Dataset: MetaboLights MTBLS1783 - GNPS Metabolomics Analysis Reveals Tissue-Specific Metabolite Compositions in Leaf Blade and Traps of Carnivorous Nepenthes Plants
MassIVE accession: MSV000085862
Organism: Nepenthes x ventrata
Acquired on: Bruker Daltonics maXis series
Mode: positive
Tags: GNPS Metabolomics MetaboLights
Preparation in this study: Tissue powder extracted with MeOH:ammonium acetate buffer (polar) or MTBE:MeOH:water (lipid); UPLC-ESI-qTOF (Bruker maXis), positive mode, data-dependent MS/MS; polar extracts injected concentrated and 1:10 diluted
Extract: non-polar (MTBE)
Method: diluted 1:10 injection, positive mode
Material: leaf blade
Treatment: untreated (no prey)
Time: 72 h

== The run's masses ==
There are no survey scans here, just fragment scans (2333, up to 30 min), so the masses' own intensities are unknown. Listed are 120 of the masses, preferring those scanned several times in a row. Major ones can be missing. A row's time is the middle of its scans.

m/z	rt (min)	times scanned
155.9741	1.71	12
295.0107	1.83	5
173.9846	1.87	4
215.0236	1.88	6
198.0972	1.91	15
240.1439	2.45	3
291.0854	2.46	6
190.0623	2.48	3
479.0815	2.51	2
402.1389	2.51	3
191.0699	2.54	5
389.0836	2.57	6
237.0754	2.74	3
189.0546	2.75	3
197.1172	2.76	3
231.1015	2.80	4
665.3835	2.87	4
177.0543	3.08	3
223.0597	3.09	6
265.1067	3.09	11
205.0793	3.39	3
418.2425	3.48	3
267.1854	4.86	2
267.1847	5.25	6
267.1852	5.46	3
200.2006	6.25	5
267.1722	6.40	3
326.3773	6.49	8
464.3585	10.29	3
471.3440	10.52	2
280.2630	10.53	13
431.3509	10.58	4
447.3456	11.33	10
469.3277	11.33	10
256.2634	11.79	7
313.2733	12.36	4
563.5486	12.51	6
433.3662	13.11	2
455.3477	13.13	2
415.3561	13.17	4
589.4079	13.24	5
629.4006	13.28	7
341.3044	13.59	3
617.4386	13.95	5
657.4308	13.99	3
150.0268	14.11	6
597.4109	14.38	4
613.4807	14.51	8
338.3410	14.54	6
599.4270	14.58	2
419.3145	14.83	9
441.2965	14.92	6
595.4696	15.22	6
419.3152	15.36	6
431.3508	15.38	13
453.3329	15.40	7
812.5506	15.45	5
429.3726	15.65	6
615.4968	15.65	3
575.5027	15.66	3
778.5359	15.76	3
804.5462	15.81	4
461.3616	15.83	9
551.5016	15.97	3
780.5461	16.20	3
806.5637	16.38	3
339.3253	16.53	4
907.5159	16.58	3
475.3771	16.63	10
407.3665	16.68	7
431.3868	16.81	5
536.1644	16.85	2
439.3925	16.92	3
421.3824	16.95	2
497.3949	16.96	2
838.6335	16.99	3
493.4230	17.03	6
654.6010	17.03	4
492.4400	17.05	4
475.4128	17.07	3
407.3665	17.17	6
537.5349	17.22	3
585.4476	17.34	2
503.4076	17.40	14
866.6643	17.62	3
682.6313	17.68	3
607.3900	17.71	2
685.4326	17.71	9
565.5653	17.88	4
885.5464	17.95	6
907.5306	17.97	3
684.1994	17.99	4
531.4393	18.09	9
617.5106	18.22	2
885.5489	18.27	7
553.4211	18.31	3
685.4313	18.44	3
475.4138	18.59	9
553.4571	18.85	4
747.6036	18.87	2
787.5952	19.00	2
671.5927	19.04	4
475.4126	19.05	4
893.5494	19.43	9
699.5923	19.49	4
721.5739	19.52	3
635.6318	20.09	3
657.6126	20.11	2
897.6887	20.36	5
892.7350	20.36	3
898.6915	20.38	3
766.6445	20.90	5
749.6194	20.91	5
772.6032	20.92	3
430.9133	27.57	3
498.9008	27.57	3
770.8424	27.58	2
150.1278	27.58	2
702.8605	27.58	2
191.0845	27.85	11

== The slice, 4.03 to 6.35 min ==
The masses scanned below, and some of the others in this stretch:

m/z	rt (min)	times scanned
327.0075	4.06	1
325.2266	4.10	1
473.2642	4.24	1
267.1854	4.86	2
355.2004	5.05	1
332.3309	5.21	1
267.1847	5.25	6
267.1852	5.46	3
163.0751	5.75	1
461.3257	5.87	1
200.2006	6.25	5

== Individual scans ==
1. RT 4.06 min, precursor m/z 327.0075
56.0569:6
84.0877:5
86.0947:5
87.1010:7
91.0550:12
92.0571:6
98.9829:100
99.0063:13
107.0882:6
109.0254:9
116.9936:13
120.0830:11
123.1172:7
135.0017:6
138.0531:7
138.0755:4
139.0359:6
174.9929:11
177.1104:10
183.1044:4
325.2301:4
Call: C9H19Cl3O4P+; most likely C9H18Cl3O4P as [M+H]+. No structure assigned. A better scan would help confirm this. Estimated probability 0.79.
Candidates for C9H18Cl3O4P [M+H]+, with the chance of each: Tris(1-chloro-2-propyl)phosphate, CC(CCl)OP(=O)(OC(C)CCl)OC(C)CCl 31%; Tris(2-chloropropyl) phosphate, CC(Cl)COP(=O)(OCC(C)Cl)OCC(C)Cl 18%; bis(1-chloropropan-2-yl) 2-chloropropyl phosphate, CC(Cl)COP(=O)(OC(C)CCl)OC(C)CCl 3%; 1-chloropropan-2-yl bis(3-chloropropyl) phosphate, CC(CCl)OP(=O)(OCCCCl)OCCCCl 3%; something else 45%

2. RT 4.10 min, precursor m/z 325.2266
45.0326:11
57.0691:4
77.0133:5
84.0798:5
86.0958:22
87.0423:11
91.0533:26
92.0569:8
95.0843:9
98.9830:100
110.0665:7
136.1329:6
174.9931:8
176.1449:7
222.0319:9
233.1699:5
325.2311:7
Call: Fragments: 91.0533 C7H7+, 86.0958 C5H12N+. Ion formula C21H29N2O+; adduct and structure open. Much of the strong signal is not assigned to this ion.

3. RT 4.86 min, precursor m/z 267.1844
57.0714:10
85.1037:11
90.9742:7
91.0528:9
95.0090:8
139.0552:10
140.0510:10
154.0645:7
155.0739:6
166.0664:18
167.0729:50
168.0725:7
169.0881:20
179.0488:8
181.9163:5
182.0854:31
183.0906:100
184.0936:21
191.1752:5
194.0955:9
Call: C18H23N2+; most likely C18H22N2 as [M+H]+. No structure assigned. A better scan would help confirm this. Estimated probability 0.70.

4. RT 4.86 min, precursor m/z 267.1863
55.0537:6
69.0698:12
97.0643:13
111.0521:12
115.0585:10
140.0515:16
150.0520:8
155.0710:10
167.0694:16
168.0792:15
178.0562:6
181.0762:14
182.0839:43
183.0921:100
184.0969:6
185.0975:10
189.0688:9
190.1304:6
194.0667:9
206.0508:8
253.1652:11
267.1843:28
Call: Peaks explained: 183.0921 C12H11N2+, 181.0762 C12H9N2+. Tentative composition C18H23N2+. Estimated probability 0.61.

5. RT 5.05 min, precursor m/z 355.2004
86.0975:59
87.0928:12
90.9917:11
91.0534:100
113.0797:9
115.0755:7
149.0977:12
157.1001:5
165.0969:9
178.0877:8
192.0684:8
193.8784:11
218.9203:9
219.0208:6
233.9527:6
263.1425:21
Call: Ion formula C21H27N2O3+; adduct and structure open. Estimated probability 0.90.

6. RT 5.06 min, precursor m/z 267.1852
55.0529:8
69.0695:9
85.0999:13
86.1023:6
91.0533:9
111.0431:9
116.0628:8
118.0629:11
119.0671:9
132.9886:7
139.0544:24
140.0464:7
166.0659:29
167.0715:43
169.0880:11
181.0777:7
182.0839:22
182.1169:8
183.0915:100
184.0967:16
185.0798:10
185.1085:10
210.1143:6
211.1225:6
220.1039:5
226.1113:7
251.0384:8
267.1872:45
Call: Fragments: 183.0915 C12H11N2+, 166.0659 C12H8N+. C18H23N2+; most likely C18H22N2 as [M+H]+. No structure assigned. Estimated probability 0.90.

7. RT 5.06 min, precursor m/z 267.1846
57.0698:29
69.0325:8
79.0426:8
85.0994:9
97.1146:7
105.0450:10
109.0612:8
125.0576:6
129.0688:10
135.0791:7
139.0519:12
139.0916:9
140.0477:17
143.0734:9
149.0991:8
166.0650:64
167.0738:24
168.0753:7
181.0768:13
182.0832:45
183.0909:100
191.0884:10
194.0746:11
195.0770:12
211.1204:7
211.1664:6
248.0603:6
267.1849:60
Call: Assigned ions: 183.0909 C12H11N2+, 181.0768 C12H9N2+, 166.0650 C12H8N+, 129.0688 C10H9+, 105.0450 C6H5N2+, 57.0698 C4H9+. C18H23N2+; most likely C18H22N2 as [M+H]+. No structure assigned. Estimated probability 0.91.

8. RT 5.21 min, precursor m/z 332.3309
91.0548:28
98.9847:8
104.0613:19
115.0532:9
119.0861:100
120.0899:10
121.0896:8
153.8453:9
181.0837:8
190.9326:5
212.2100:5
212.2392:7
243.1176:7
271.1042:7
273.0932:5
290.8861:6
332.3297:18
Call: [M]+ of C23H42N; a weak lead is dodecyl-[(4-ethylphenyl)methyl]-dimethylazanium, CCCCCCCCCCCC[N+](C)(C)Cc1ccc(CC)cc1 or something close to it. Estimated probability 0.67. Likely class: Benzene and substituted derivatives. A better scan would help confirm this.

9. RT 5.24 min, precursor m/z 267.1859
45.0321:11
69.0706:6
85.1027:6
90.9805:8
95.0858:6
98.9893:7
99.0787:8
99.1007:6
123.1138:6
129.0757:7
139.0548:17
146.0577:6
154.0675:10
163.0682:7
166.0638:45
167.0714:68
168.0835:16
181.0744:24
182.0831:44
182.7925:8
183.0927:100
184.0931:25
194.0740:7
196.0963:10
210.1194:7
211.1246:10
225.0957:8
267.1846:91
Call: Losses from the precursor: C4H8 to 211.1246. C18H23N2+; most likely C18H22N2 as [M+H]+. No structure assigned. A better scan would help confirm this. Estimated probability 0.78.

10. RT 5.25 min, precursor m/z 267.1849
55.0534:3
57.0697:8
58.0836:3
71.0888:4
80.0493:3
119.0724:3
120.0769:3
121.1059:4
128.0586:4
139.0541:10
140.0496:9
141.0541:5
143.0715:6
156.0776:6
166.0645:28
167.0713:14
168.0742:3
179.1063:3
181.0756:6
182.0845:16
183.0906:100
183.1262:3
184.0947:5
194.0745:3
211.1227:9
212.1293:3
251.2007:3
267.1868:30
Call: Peaks explained: 211.1227 C14H15N2+, 183.0906 C12H11N2+, 166.0645 C12H8N+, 139.0541 C11H7+. C18H23N2+; most likely C18H22N2 as [M+H]+. No structure assigned. Estimated probability 0.91.

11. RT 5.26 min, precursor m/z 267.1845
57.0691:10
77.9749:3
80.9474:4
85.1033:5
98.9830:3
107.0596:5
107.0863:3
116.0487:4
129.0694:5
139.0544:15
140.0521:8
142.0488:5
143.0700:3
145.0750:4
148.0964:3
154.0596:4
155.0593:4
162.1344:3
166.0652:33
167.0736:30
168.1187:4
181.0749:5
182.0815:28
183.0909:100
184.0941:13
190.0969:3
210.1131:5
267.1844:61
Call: Peaks explained: 183.0909 C12H11N2+, 181.0749 C12H9N2+, 166.0652 C12H8N+, 139.0544 C11H7+, 107.0596 C6H7N2+, 57.0691 C4H9+. C18H23N2+; most likely C18H22N2 as [M+H]+. No structure assigned. Estimated probability 0.91.

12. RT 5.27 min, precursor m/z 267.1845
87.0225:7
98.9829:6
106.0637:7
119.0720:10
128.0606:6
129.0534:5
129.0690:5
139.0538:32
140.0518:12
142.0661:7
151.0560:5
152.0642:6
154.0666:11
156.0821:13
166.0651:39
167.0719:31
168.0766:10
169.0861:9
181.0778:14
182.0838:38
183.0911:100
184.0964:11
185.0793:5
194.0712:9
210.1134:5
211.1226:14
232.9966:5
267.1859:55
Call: Assigned ions: 211.1226 C14H15N2+, 183.0911 C12H11N2+, 166.0651 C12H8N+, 142.0661 C10H8N+, 139.0538 C11H7+, 129.0690 C10H9+. C18H23N2+; most likely C18H22N2 as [M+H]+. No structure assigned. Estimated probability 0.91.

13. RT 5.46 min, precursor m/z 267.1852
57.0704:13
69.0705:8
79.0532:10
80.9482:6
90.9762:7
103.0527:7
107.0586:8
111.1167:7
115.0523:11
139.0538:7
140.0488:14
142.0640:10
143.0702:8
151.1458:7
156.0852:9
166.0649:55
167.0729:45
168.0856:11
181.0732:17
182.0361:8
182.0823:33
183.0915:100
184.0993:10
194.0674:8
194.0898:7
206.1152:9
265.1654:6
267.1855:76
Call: Peaks explained: 183.0915 C12H11N2+, 166.0649 C12H8N+, 140.0488 C10H6N+, 57.0704 C4H9+. C18H23N2+; most likely C18H22N2 as [M+H]+. No structure assigned. Estimated probability 0.90.

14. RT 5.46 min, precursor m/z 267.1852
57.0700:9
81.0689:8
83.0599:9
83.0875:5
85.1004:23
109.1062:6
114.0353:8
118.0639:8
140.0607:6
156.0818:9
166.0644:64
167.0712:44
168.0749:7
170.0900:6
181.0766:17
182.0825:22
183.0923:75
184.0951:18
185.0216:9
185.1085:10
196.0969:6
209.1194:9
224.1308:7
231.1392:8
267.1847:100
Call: C18H23N2+; most likely C18H22N2 as [M+H]+. No structure assigned. A better scan would help confirm this. Estimated probability 0.88.

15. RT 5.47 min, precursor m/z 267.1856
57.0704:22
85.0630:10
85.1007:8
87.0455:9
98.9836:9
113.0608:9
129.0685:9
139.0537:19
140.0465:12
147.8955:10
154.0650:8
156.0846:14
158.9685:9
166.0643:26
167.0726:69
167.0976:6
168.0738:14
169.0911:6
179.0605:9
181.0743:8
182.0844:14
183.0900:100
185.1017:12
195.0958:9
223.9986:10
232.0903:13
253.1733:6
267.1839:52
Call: Ion formula C18H23N2+; adduct and structure open. A better scan would help confirm this.

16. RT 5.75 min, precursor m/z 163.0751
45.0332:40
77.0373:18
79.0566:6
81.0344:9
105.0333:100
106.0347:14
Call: Assigned product ions: 105.0333 C7H5O+, 81.0344 C5H5O+, 77.0373 C6H5+, 45.0332 C2H5O+. Ion formula C10H11O2+; adduct and structure open. Estimated probability 1.00.
Candidates, with the chance of each: Allyl benzoate, C=CCOC(=O)c1ccccc1 as [M+H]+ 27%; Benzoylacetone, CC(=O)CC(=O)c1ccccc1 as [M+H]+ 11%; 3-hydroxypropyl benzoate, O=C(OCCCO)c1ccccc1 as [M+H-H2O]+ 6%; something else 56%

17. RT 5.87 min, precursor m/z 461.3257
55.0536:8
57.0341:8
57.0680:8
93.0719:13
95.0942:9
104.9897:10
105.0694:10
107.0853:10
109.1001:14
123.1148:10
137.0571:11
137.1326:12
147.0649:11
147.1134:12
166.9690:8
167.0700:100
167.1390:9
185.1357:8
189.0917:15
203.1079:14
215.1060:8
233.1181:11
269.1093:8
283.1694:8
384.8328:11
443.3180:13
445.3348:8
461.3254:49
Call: Losses from the precursor: H2O to 443.3180. Peaks explained: 189.0917 C12H13O2+, 167.0700 C9H11O3+, 109.1001 C8H13+. Tentative composition C28H45O5+. Estimated probability 0.87.

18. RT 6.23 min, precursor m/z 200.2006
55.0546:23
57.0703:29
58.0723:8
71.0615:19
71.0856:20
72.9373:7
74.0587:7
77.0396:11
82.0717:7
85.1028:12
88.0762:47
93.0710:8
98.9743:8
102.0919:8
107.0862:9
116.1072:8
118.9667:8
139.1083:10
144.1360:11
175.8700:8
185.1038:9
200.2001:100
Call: Assigned product ions: 88.0762 C4H10NO+, 71.0856 C5H11+, 57.0703 C4H9+, 55.0546 C4H7+. C12H26NO+; most likely C12H25NO as [M+H]+. No structure assigned. Estimated probability 0.94.
Candidates for C12H25NO [M+H]+, with the chance of each: Dodecanamide, CCCCCCCCCCCC(N)=O 36%; something else 64%

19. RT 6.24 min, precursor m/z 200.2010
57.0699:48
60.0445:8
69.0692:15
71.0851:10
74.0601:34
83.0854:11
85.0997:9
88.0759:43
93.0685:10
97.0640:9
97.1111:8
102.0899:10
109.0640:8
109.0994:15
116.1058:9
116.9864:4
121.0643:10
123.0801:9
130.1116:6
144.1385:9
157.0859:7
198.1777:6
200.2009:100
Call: Losses from the precursor: C4H8 to 144.1385. [M+H]+ of C12H25NO; a weak lead is Dodecanamide, CCCCCCCCCCCC(N)=O or something close to it. Estimated probability 0.70. Likely class: Fatty Acyls.

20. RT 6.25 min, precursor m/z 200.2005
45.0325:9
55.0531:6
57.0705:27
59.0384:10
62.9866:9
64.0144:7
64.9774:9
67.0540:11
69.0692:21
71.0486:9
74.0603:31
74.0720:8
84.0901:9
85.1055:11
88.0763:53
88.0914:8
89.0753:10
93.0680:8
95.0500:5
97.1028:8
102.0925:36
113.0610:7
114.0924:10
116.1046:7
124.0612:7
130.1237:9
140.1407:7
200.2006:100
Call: Peaks explained: 88.0763 C4H10NO+, 74.0603 C3H8NO+, 69.0692 C5H9+, 57.0705 C4H9+. C12H26NO+; most likely C12H25NO as [M+H]+. No structure assigned. Estimated probability 0.98.
Candidates for C12H25NO [M+H]+, with the chance of each: Dodecanamide, CCCCCCCCCCCC(N)=O 47%; something else 53%

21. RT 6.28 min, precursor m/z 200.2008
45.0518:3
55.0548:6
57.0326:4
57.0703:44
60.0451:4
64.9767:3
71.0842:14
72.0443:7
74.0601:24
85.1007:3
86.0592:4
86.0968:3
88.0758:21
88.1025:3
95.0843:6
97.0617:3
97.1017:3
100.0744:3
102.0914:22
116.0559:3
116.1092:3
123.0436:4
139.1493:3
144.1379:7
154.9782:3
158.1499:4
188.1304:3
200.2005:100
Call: Losses from the precursor: C4H8 to 144.1379. Assigned product ions: 102.0914 C5H12NO+, 88.0758 C4H10NO+, 74.0601 C3H8NO+, 72.0443 C3H6NO+, 71.0842 C5H11+, 57.0703 C4H9+. Likely Dodecanamide, CCCCCCCCCCCC(N)=O or a close isomer (C12H25NO, [M+H]+). Estimated probability 0.73.

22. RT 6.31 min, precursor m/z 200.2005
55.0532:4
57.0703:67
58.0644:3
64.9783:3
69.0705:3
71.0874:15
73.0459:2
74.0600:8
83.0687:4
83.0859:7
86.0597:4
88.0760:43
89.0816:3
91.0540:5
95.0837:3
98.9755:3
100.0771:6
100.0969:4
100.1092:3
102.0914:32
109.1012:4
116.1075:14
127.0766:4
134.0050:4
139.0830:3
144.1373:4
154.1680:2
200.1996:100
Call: Peaks explained: 88.0760 C4H10NO+, 57.0703 C4H9+. Likely Dodecanamide, CCCCCCCCCCCC(N)=O or a close isomer (C12H25NO, [M+H]+). Estimated probability 0.74.

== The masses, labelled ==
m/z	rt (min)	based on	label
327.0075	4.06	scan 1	probably C9H18Cl3O4P [M+H]+
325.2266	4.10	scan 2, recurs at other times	probably C21H29N2O+ (the spectrum may be mixed) (perhaps background, or a peak's tail)
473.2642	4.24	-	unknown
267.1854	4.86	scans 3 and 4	probably C18H22N2 [M+H]+
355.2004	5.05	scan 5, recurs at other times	C21H27N2O3+ (perhaps background, or a peak's tail)
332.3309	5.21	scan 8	tentatively dodecyl-[(4-ethylphenyl)methyl]-dimethylazanium or an isomer, C23H42N [M]+, usually a lab contaminant
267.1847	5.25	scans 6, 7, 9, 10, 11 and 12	probably C18H22N2 [M+H]+
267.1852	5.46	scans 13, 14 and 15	probably C18H22N2 [M+H]+
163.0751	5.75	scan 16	C10H11O2+
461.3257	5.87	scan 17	tentatively C28H45O5+
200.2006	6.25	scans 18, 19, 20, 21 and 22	likely Dodecanamide or an isomer, C12H25NO [M+H]+, usually a lab contaminant